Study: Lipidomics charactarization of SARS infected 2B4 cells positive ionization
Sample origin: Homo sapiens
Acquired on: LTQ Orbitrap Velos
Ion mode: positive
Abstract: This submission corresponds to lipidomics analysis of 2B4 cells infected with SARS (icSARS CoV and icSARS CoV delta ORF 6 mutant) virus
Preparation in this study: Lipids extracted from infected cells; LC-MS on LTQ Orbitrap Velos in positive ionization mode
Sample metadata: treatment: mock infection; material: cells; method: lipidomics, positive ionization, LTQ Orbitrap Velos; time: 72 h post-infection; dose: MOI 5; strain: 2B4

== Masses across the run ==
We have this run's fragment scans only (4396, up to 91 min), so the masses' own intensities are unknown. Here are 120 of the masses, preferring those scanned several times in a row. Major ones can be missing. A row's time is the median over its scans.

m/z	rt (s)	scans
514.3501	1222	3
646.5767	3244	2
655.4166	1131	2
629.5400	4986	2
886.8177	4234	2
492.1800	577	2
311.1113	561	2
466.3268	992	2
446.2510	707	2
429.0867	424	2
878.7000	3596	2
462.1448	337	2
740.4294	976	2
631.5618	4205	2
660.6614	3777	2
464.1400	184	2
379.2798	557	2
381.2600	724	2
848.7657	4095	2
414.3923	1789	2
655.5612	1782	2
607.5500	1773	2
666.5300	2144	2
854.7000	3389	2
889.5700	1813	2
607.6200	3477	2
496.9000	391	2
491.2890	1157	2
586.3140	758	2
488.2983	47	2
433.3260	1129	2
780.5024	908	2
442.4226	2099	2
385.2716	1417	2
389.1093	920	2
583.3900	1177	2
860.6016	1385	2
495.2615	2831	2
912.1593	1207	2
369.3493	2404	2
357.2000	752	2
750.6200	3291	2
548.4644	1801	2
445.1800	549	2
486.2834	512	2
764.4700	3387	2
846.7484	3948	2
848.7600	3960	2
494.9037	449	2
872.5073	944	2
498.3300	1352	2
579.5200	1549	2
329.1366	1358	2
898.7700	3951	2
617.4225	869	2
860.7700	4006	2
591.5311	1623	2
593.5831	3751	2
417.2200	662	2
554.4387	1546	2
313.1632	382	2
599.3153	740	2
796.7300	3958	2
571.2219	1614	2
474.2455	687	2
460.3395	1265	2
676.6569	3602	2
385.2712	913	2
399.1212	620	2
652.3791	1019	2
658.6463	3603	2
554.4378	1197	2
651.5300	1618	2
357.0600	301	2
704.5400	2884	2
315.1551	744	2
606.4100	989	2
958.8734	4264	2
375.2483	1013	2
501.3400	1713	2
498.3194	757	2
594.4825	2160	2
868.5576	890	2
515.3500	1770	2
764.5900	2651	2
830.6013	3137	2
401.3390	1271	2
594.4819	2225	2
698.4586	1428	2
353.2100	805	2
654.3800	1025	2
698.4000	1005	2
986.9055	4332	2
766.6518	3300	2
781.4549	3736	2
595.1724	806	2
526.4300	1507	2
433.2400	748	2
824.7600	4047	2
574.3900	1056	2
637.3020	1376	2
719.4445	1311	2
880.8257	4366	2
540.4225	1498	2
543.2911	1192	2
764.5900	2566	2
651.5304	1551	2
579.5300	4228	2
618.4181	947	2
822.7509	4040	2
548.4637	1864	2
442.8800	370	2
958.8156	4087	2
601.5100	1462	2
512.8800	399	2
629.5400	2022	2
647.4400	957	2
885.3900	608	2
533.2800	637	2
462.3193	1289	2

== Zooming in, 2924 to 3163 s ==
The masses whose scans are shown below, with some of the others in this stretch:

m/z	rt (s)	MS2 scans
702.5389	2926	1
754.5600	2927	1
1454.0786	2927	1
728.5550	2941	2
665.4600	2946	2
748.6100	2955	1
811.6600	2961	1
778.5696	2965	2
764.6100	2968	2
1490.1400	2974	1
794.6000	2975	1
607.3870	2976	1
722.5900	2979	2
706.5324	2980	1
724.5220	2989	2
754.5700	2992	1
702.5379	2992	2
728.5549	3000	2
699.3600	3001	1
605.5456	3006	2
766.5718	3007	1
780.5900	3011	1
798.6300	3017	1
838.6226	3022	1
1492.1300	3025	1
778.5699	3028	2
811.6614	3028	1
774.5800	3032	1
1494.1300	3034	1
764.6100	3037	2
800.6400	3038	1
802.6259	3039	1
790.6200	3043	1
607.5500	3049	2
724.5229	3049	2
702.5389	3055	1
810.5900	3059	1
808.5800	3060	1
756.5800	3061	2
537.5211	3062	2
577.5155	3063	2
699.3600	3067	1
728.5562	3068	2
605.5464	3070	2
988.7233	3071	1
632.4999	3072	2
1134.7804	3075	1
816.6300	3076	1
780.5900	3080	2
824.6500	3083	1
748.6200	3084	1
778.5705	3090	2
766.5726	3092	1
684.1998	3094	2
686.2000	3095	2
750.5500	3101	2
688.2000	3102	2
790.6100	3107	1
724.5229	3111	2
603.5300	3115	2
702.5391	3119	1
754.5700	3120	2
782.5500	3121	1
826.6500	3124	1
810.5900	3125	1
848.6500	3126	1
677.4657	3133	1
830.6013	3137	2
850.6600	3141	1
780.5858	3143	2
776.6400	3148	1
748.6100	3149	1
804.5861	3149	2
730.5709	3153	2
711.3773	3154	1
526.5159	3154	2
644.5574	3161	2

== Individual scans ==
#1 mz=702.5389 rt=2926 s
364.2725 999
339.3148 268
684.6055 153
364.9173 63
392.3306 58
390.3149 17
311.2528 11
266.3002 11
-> Best ion formula, uncertain: C39H77NO7P+. Estimated probability 0.71. Likely class: Glycerophospholipids. This scan alone may not settle the call.

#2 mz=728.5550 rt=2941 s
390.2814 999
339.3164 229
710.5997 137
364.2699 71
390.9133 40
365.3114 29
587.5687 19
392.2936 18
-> Best ion formula, uncertain: C41H79NO7P+.

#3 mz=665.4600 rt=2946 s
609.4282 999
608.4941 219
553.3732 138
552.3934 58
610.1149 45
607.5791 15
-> Best ion formula, uncertain: C42H64O4P+. The selected precursor is its M+2 isotope peak.

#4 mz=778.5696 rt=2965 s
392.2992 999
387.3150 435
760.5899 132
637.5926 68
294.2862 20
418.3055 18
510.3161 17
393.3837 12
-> Best ion formula, uncertain: C45H81NO7P+. This scan alone may not settle the call.

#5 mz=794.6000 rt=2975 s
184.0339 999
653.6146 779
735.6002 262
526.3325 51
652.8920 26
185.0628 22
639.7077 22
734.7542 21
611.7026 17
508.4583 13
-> Best ion formula, uncertain: C46H85NO7P+. This scan alone may not settle the call. Estimated probability 0.70.
Peak formulas, by exact mass:
- 735.6002 C45H84O5P+

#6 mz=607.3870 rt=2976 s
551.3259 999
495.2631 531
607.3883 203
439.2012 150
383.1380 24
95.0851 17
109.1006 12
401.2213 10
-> Likely formula C38H55O4P ([M+H]+, ion C38H56O4P+). Estimated probability 0.84.
Ranked candidates for C38H55O4P [M+H]+:
- CC(C)(C)c1ccc(OP(=O)(Oc2ccc(C(C)(C)C)cc2C(C)(C)C)Oc2ccc(C(C)(C)C)cc2C(C)(C)C)cc1 (in silico) 16%
- (2-tert-butylphenyl) bis(2,4-ditert-butylphenyl) phosphate, CC(C)(C)c1ccc(OP(=O)(Oc2ccccc2C(C)(C)C)Oc2ccc(C(C)(C)C)cc2C(C)(C)C)c(C(C)(C)C)c1 4%
- not listed 80%
Peak formulas, by exact mass:
- 607.3883 C38H56O4P+ (precursor)
- 551.3259 C34H48O4P+
- 495.2631 C30H40O4P+
- 439.2012 C26H32O4P+

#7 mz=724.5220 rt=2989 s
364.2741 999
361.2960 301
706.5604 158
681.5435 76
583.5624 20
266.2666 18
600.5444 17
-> Best ion formula, uncertain: C41H75NO7P+. Estimated probability 0.77. Likely class: Glycerophospholipids. This scan alone may not settle the call.
Peak formulas, by exact mass:
- 361.2960 C23H39NO2+•

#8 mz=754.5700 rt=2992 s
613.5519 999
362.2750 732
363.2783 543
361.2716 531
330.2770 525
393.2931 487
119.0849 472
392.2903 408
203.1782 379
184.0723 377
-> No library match. Formula: undetermined. Neutral losses: C2H8NO4P to 613.5519. Low-mass fragments fit 119.0849 C9H11+.

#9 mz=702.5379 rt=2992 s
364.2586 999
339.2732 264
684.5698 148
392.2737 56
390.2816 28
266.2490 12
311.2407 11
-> Best ion formula, uncertain: C39H77NO7P+. Estimated probability 0.72. Likely class: Glycerophospholipids.
Peak formulas, by exact mass:
- 364.2586 C18H39NO4P+

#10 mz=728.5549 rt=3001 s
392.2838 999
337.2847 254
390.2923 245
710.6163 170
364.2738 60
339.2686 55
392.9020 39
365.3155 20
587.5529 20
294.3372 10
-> Best ion formula, uncertain: C41H79NO7P+. This scan alone may not settle the call.

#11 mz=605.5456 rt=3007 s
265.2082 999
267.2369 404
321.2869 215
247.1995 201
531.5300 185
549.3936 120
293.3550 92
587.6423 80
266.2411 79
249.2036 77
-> Composition C39H73O4+; not identified further. This scan alone may not settle the call.

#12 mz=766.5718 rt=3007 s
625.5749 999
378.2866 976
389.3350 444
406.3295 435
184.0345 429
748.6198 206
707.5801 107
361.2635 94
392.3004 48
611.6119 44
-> Composition C44H81NO7P+; not identified further. This scan alone may not settle the call.

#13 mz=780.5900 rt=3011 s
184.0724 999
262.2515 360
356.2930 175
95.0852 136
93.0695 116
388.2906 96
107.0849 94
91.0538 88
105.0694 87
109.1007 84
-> Likely formula C45H82NO7P ([M+H]+, ion C45H83NO7P+). Estimated probability 0.85. Likely class: Glycerophospholipids.
Peak formulas, by exact mass:
- 356.2930 C24H38NO+
- 262.2515 C18H32N+
- 184.0724 C5H15NO4P+
- 109.1007 C8H13+
- 107.0849 C8H11+
- 105.0694 C8H9+
- 95.0852 C7H11+
- 93.0695 C7H9+
- 91.0538 C7H7+

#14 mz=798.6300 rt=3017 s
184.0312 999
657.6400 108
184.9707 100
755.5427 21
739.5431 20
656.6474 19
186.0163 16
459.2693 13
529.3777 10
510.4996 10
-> Best ion formula, uncertain: C46H89NO7P+. This scan alone may not settle the call.

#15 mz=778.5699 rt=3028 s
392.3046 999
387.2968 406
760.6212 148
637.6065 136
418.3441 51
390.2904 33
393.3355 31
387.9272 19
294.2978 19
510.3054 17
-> Composition C45H81NO7P+; not identified further. Estimated probability 0.98. Likely class: Glycerophospholipids. This scan alone may not settle the call.

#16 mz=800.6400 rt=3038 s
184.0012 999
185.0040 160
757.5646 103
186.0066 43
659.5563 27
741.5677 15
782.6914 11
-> Best ion formula, uncertain: C46H89NO7P+. The selected precursor is its M+2 isotope peak.

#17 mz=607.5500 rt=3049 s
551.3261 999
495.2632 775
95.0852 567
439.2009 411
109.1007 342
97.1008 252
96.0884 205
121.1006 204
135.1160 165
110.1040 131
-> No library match. Formula: undetermined. Low-mass fragments fit 135.1160 C10H15+, 121.1006 C9H13+, 109.1007 C8H13+, 97.1008 C7H13+, 95.0852 C7H11+.

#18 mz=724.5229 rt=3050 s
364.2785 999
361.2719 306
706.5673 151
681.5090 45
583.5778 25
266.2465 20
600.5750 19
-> Best ion formula, uncertain: C41H75NO7P+.

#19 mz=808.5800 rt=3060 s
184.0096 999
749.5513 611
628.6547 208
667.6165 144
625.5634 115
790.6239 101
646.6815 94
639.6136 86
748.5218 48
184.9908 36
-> Best ion formula, uncertain: C46H83NO8P+.

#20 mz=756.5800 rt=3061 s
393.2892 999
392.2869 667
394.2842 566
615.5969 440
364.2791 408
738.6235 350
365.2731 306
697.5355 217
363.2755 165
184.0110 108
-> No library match. Formula: undetermined.

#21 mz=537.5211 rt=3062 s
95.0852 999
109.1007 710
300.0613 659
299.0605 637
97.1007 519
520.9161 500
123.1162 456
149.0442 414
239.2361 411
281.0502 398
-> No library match. Formula: undetermined. Low-mass fragments fit 123.1162 C9H15+, 109.1007 C8H13+, 97.1007 C7H13+, 95.0852 C7H11+.

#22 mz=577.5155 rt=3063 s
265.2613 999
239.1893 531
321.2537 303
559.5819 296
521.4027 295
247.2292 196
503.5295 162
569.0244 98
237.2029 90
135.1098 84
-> Composition C37H69O4+; not identified further. This scan alone may not settle the call. Much of the strong signal is not assigned to this ion.

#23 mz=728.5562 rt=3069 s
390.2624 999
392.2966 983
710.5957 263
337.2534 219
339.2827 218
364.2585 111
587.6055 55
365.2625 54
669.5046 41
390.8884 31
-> Best ion formula, uncertain: C41H79NO7P+. This scan alone may not settle the call.

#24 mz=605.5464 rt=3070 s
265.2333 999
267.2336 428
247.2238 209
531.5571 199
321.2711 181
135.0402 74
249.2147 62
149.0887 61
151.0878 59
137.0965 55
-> Composition C39H73O4+; not identified further. This scan alone may not settle the call.

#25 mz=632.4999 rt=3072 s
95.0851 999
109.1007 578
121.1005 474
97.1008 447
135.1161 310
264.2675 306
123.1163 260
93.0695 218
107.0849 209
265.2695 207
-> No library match. Ranked ion formulas (unconfirmed): C42H66NO3+ 0.62. Assuming C42H66NO3+: assigned ions: 264.2675 C18H34N+, 135.1161 C10H15+, 123.1163 C9H15+, 121.1005 C9H13+, 109.1007 C8H13+, 107.0849 C8H11+, 97.1008 C7H13+, 95.0851 C7H11+, 93.0695 C7H9+.

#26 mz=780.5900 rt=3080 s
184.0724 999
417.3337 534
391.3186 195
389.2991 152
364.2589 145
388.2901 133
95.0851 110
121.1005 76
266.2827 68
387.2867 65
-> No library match. Formula: undetermined. Low-mass fragments fit 121.1005 C9H13+, 95.0851 C7H11+.

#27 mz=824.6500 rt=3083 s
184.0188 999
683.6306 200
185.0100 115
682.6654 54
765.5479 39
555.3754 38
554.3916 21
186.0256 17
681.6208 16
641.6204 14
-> Best ion formula, uncertain: C48H91NO7P+. This scan alone may not settle the call. Much of the strong signal is not assigned to this ion.

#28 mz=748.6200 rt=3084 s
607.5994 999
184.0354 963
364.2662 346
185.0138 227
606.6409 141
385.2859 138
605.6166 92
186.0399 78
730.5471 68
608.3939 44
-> Likely the lipid PE O-37:0 (C42H86NO7P, [M+H]+). Estimated probability 0.86.
Peak formulas, by exact mass:
- 607.5994 C40H79O3+
- 184.0354 C4H11NO5P+

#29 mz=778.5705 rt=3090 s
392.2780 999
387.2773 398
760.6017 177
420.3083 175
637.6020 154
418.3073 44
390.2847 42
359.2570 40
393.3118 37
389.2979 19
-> Tentatively the lipid PE 40:4 (C45H82NO8P, [M+H-H2O]+). This scan alone may not settle the call. Estimated probability 0.65.
Peak formulas, by exact mass:
- 420.3083 C25H42NO4+
- 392.2780 C23H38NO4+
- 359.2570 C23H35O3+

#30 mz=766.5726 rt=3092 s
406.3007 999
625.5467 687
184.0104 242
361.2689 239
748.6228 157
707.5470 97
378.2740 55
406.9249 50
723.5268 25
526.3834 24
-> Best ion formula, uncertain: C44H81NO7P+. This scan alone may not settle the call.

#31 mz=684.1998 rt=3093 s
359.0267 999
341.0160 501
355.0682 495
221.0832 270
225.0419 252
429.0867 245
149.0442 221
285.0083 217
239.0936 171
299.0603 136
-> Likely siloxane background ion. Estimated probability 0.95.

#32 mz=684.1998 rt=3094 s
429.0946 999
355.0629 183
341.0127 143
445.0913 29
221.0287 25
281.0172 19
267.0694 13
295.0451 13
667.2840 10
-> Likely siloxane background ion. This scan alone may not settle the call. Estimated probability 0.93.

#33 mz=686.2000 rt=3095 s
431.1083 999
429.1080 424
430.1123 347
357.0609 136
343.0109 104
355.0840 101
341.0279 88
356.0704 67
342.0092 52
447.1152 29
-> Likely siloxane background ion. This scan alone may not settle the call. Estimated probability 0.93.

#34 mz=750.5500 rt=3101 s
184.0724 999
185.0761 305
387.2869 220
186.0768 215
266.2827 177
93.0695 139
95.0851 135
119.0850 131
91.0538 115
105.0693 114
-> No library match. Formula: undetermined. Low-mass fragments fit 119.0850 C9H11+, 105.0693 C8H9+, 95.0851 C7H11+, 93.0695 C7H9+, 91.0538 C7H7+.

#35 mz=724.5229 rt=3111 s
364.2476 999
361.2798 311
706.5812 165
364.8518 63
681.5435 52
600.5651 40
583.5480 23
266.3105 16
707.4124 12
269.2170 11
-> Best ion formula, uncertain: C41H75NO7P+. Estimated probability 0.60.
Peak formulas, by exact mass:
- 364.2476 C21H34NO4+

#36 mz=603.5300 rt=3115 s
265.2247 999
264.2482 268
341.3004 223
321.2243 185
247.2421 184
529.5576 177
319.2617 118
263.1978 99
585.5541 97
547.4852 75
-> Composition C39H71O4+; not identified further. This scan alone may not settle the call.

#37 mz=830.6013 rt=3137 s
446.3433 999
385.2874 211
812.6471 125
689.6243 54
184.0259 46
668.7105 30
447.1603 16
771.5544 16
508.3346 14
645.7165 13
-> Best ion formula, uncertain: C49H85NO7P+. This scan alone may not settle the call.

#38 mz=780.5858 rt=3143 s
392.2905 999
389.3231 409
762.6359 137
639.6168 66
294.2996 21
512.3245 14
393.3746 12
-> Best ion formula, uncertain: C45H83NO7P+. Estimated probability 0.82.
Peak formulas, by exact mass:
- 392.2905 C20H43NO4P+

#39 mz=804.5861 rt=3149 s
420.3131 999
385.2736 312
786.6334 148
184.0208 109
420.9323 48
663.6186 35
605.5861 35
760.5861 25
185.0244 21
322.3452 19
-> Best ion formula, uncertain: C47H83NO7P+. Estimated probability 0.62.
Peak formulas, by exact mass:
- 385.2736 C25H37O3+

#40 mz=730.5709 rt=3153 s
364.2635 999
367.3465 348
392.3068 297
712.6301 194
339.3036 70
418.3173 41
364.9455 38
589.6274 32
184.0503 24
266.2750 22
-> Composition C41H81NO7P+; not identified further. This scan alone may not settle the call.

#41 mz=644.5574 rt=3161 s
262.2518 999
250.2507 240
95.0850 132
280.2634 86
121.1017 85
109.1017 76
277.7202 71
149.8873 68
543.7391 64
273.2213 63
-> Best ion formula, uncertain: C41H74NO4+. This scan alone may not settle the call. Estimated probability 0.78.
Peak formulas, by exact mass:
- 280.2634 C18H34NO+
- 262.2518 C18H32N+
- 95.0850 C7H11+

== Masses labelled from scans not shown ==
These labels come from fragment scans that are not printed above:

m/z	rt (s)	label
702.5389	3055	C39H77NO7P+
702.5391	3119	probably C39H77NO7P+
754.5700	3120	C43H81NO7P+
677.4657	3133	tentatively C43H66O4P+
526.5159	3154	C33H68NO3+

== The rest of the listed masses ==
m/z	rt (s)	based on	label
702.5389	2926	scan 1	tentatively C39H77NO7P+
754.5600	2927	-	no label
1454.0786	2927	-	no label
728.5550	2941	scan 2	tentatively C41H79NO7P+
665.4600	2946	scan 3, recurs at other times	perhaps an isotope peak of C42H64O4P+ (perhaps background, or a peak's tail)
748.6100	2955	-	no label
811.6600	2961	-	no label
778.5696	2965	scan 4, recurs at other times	tentatively C45H81NO7P+ (perhaps background, or a peak's tail)
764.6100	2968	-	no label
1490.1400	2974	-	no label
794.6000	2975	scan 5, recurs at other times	tentatively C46H85NO7P+ (perhaps background, or a peak's tail)
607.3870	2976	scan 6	probably C38H55O4P [M+H]+
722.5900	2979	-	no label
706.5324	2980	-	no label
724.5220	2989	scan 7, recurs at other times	tentatively C41H75NO7P+ (perhaps background, or a peak's tail)
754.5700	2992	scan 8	no label
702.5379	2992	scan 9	tentatively C39H77NO7P+
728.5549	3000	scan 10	tentatively C41H79NO7P+
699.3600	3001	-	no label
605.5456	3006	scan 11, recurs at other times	probably C39H73O4+ (perhaps background, or a peak's tail)
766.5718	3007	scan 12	probably C44H81NO7P+
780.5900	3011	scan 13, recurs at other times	probably C45H82NO7P [M+H]+ (perhaps background, or a peak's tail)
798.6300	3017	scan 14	tentatively C46H89NO7P+
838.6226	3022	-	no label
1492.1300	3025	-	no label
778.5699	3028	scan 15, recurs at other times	probably C45H81NO7P+ (perhaps background, or a peak's tail)
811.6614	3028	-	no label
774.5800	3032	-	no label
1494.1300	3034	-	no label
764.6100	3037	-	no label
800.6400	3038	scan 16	perhaps an isotope peak of C46H89NO7P+
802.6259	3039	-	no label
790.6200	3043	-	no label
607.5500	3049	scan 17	no label
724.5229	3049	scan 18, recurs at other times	tentatively C41H75NO7P+ (perhaps background, or a peak's tail)
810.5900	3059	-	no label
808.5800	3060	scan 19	tentatively C46H83NO8P+
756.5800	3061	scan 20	no label
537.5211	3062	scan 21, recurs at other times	no label (perhaps background, or a peak's tail)
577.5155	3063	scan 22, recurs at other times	probably C37H69O4+ (the spectrum may be mixed) (perhaps background, or a peak's tail)
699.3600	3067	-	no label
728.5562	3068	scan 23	tentatively C41H79NO7P+
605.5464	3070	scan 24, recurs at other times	probably C39H73O4+ (perhaps background, or a peak's tail)
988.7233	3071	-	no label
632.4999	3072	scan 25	no label
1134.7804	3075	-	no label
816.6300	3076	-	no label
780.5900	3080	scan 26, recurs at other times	no label (perhaps background, or a peak's tail)
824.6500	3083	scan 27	tentatively C48H91NO7P+ (the spectrum may be mixed)
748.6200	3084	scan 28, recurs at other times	likely PE O-37:0, C42H86NO7P [M+H]+ (perhaps background, or a peak's tail)
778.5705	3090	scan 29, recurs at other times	tentatively PE 40:4, C45H82NO8P [M+H-H2O]+ (perhaps background, or a peak's tail)
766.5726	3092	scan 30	tentatively C44H81NO7P+
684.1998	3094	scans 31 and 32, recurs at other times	probably a siloxane background ion (perhaps background, or a peak's tail)
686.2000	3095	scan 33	probably a siloxane background ion
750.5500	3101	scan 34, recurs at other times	no label (perhaps background, or a peak's tail)
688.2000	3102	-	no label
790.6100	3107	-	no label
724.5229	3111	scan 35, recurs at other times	tentatively C41H75NO7P+ (perhaps background, or a peak's tail)
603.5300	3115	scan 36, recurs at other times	probably C39H71O4+ (perhaps background, or a peak's tail)
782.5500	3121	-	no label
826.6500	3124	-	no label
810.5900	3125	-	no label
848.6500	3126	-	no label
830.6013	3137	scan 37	tentatively C49H85NO7P+
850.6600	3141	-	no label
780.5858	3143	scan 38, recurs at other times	tentatively C45H83NO7P+ (perhaps background, or a peak's tail)
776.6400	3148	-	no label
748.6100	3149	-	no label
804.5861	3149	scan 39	tentatively C47H83NO7P+
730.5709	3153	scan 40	probably C41H81NO7P+
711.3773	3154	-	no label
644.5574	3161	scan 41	tentatively C41H74NO4+